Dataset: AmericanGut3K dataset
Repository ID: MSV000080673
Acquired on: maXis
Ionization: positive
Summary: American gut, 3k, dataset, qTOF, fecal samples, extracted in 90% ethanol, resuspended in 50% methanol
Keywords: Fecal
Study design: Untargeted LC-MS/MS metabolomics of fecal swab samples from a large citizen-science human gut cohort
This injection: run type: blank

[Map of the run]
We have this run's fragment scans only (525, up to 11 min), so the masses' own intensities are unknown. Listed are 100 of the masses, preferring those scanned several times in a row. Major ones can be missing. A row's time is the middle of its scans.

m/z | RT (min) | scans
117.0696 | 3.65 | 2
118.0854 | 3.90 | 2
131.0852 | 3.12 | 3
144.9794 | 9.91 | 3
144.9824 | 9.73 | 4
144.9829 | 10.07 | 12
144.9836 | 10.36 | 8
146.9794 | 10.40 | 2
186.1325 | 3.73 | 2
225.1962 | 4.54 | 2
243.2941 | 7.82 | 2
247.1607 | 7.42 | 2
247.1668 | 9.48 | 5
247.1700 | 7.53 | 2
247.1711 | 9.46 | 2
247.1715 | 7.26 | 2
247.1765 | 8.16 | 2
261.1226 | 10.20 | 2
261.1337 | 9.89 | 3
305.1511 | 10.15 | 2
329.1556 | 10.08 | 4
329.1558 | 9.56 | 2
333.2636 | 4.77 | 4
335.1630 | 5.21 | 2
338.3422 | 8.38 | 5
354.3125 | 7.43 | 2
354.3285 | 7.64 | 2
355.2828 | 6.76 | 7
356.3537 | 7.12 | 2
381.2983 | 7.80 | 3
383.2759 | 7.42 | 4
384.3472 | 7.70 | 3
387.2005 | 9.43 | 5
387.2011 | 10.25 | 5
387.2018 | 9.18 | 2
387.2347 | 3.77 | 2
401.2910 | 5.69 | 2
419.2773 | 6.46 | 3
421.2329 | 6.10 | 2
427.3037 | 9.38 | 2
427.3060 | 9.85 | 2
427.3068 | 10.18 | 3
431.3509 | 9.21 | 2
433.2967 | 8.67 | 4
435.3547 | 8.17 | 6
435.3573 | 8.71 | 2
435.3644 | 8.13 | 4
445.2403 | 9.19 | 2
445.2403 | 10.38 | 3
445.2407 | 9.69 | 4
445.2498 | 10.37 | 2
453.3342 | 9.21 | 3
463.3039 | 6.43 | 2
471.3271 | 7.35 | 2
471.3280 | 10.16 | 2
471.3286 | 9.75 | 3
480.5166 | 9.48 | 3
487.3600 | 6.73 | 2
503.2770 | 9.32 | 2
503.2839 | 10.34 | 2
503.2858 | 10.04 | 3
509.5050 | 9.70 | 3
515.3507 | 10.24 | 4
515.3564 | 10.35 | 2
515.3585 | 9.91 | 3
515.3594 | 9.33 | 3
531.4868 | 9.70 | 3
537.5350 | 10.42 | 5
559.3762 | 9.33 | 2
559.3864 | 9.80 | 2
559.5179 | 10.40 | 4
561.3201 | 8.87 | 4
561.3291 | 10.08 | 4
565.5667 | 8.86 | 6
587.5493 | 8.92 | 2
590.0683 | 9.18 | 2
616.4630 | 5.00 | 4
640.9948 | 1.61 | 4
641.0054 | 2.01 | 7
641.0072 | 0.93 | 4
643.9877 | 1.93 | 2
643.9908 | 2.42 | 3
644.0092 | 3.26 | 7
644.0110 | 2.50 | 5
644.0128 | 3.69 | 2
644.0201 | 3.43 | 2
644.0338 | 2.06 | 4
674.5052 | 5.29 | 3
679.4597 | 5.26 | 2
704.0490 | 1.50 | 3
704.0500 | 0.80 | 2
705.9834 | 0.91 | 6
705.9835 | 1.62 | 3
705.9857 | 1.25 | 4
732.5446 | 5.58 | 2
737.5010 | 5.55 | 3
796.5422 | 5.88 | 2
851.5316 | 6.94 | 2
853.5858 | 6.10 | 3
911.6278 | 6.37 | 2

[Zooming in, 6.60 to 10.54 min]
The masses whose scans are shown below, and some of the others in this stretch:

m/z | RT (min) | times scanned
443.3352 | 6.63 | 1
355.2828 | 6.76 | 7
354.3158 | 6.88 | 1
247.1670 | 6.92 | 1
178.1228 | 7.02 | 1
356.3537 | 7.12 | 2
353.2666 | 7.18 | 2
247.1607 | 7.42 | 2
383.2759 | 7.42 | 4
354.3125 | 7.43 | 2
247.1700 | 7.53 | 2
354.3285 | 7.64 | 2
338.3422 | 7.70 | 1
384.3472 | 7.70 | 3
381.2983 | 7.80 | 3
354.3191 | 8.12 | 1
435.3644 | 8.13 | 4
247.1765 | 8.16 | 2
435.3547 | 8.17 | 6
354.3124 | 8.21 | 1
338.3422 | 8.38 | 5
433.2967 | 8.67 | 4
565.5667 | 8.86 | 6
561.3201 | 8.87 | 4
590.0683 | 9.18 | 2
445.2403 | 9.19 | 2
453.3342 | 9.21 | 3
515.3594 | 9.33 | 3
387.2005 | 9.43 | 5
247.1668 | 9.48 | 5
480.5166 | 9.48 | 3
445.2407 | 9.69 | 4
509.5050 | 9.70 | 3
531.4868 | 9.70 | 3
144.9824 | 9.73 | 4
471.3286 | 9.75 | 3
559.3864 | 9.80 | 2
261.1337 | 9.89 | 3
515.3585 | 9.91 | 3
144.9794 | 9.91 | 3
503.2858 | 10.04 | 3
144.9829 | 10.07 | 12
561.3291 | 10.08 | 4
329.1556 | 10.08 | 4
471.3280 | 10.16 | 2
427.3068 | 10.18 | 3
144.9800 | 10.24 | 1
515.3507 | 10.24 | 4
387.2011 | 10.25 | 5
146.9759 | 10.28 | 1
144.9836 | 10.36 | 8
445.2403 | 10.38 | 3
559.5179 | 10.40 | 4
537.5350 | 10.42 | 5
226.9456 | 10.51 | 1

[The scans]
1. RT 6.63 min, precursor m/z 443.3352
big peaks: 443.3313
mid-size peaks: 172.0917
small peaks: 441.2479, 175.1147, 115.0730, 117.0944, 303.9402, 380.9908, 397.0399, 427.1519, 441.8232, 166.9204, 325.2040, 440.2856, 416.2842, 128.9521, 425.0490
Best ion formula, uncertain: C23H48NaO6+. This ion alone may not settle the call.

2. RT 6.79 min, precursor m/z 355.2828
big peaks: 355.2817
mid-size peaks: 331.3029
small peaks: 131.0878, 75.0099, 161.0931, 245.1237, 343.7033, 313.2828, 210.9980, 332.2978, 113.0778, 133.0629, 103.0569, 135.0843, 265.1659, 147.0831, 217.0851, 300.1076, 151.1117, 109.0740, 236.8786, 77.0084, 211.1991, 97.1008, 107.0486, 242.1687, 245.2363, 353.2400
Best ion formula, uncertain: C21H39O4+. A better scan would help confirm this.

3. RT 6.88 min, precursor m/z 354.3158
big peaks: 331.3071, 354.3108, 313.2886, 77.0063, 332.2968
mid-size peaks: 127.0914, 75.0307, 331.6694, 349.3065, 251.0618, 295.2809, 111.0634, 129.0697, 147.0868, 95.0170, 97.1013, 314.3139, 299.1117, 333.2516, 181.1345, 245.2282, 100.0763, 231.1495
Fragments with one fitting formula: 129.0697 C10H9+, 100.0763 C5H10NO+, 97.1013 C7H13+.

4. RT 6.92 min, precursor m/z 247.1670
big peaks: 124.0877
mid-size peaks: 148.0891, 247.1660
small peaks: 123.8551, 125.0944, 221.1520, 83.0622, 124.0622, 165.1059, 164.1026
Best ion formula, uncertain: C12H19N6+. A better scan would help confirm this. Confidence 0.83.

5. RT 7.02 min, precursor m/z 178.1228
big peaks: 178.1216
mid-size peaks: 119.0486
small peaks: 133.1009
Mass differences fit CH3NO to 133.1009, C3H9N to 119.0486. Ion formula C11H16NO+; adduct and structure open. A better scan would help confirm this. Confidence 0.98.

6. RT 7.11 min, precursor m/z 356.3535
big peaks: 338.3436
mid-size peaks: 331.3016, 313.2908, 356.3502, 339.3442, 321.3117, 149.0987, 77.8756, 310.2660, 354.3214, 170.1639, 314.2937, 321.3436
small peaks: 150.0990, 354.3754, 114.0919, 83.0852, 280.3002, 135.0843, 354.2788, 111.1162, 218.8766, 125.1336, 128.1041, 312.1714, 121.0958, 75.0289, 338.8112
Mass differences fit H2O to 338.3436. Assigned product ions: 114.0919 C6H12NO+, 83.0852 C6H11+. Best ion formula, uncertain: C22H46NO2+.

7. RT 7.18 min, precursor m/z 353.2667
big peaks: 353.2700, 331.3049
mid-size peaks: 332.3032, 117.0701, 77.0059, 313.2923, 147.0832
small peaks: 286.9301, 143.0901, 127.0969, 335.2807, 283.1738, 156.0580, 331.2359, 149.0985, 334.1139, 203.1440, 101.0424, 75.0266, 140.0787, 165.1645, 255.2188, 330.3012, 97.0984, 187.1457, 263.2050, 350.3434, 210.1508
Fragments with one fitting formula: 127.0969 C5H11N4+, 117.0701 C9H9+.

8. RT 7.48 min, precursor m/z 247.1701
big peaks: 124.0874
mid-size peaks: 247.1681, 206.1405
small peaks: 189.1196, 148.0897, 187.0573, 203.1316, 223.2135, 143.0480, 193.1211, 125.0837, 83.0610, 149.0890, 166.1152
Best ion formula, uncertain: C16H23O2+. A better scan would help confirm this. Confidence 0.50.

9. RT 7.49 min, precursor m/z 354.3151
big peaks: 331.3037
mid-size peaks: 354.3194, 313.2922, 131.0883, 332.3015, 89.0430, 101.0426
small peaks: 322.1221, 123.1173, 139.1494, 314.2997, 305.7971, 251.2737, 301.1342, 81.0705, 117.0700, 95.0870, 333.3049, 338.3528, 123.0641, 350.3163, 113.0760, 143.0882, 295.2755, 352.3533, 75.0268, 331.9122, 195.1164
Fragments with one fitting formula: 123.1173 C9H15+, 117.0700 C9H9+, 81.0705 C6H9+.

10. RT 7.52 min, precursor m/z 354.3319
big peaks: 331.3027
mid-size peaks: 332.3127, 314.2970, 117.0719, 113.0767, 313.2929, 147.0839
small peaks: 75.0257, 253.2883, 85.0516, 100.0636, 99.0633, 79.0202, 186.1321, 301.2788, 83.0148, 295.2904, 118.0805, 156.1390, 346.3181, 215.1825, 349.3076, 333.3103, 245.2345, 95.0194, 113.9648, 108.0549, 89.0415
Fragments with one fitting formula: 108.0549 C5H6N3+.

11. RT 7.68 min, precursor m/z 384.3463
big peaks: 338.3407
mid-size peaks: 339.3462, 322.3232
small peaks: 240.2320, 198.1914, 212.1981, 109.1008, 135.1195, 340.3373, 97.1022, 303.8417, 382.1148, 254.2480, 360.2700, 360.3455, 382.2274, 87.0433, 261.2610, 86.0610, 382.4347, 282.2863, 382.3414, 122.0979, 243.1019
Mass differences fit CH2O2 to 338.3407. Assigned ions: 338.3407 C22H44NO+, 240.2320 C15H30NO+. Ion C23H46NO3+, likely [M+H]+ of C23H45NO3; structure open. Confidence 0.82.

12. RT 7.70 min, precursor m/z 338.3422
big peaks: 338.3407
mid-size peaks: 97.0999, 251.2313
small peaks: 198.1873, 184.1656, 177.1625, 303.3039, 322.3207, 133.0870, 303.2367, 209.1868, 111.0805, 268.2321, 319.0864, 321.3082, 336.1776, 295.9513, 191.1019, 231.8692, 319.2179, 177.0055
Mass differences fit H2O + NH3 to 303.3039. Fragment formulas: 177.1625 C13H21+, 97.0999 C7H13+. Best ion formula, uncertain: C22H44NO+.

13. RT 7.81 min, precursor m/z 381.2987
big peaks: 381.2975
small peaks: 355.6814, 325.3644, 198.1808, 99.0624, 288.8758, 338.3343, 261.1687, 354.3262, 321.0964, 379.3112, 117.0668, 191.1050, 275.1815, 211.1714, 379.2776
Best ion formula, uncertain: C23H41O4+. A better scan would help confirm this.

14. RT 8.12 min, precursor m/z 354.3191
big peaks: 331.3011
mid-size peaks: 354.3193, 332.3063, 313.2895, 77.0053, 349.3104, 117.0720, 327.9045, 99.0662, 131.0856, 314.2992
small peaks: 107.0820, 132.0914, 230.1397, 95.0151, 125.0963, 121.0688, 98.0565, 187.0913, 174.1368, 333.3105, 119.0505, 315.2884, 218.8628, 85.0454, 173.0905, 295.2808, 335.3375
Fragments with one fitting formula: 131.0856 C10H11+, 125.0963 C8H13O+.

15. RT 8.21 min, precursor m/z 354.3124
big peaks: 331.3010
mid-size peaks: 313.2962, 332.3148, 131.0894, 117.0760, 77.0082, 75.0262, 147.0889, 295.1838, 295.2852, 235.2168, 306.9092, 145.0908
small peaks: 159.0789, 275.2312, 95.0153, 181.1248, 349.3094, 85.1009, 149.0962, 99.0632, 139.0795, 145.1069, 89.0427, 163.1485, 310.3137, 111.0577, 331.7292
Fragments with one fitting formula: 163.1485 C12H19+, 149.0962 C10H13O+, 85.1009 C6H13+.

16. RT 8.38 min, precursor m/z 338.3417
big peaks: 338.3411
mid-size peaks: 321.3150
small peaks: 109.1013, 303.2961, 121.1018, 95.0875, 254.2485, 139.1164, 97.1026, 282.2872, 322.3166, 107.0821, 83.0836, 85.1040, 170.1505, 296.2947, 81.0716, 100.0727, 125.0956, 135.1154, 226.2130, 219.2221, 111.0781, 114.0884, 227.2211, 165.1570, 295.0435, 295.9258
Mass differences fit NH3 to 321.3150, C3H6 to 296.2947. Peaks explained: 321.3150 C22H41O+, 121.1018 C9H13+, 109.1013 C8H13+. A weak lead: FA 22:1 amide, C22H43NO, [M+H]+. Confidence 0.58.

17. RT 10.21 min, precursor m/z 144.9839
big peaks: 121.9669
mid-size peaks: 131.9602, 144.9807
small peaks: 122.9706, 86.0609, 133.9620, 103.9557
Best ion formula, uncertain: C5H2N2NaS+. A better scan would help confirm this. Much of the strong signal is not assigned to this ion.

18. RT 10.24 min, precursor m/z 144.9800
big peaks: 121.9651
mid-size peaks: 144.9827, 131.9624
Likely inorganic or metal-containing ion. Confidence 0.80.

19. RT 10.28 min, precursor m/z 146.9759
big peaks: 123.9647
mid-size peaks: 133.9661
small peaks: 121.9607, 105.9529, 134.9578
Likely inorganic or metal-containing ion. A better scan would help confirm this. Confidence 0.68.

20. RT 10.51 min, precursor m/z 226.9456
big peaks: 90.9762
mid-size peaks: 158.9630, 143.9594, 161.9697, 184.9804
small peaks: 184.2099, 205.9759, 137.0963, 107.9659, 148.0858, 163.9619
Likely inorganic or metal-containing ion. Confidence 0.80.

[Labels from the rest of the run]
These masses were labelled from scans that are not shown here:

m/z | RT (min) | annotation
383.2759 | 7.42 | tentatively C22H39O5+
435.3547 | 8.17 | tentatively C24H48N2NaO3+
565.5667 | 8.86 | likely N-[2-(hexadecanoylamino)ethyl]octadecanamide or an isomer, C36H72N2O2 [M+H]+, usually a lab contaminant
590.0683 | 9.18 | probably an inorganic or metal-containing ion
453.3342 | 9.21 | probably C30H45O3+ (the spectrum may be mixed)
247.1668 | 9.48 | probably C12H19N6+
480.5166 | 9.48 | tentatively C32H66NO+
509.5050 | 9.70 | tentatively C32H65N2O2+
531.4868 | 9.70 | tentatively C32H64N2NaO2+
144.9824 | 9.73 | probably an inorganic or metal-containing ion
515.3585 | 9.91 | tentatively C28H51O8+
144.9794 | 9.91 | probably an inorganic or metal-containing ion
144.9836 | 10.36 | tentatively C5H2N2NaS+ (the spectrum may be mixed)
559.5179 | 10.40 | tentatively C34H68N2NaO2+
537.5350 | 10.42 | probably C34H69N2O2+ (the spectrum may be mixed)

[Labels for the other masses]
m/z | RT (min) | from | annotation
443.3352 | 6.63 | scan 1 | tentatively C23H48NaO6+
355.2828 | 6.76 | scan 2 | tentatively C21H39O4+
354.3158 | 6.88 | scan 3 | unknown
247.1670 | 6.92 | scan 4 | tentatively C12H19N6+
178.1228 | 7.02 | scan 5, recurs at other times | probably C11H16NO+ (perhaps background, or a peak's tail)
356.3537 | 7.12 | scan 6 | tentatively C22H46NO2+
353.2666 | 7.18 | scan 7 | unknown
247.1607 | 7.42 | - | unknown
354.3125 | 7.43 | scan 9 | unknown
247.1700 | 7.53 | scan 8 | tentatively C16H23O2+
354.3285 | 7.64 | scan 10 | unknown
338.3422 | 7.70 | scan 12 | tentatively C22H44NO+
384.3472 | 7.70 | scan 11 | probably C23H45NO3 [M+H]+
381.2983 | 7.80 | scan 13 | tentatively C23H41O4+
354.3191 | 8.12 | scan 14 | unknown
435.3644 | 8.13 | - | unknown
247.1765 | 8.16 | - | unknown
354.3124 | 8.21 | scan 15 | unknown
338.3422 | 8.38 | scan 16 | tentatively FA 22:1 amide, C22H43NO [M+H]+, usually a lab contaminant
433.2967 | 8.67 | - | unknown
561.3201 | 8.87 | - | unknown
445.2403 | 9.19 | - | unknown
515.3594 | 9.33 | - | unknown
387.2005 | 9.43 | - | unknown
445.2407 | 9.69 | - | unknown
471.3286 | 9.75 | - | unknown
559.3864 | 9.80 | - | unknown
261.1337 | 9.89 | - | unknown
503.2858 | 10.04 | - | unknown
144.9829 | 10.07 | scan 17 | tentatively C5H2N2NaS+ (the spectrum may be mixed)
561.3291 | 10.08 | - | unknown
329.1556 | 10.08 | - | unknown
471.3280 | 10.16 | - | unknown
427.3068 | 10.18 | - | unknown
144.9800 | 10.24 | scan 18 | probably an inorganic or metal-containing ion
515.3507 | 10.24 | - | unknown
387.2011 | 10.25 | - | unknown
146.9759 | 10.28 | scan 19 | probably an inorganic or metal-containing ion
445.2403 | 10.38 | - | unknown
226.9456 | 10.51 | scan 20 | probably an inorganic or metal-containing ion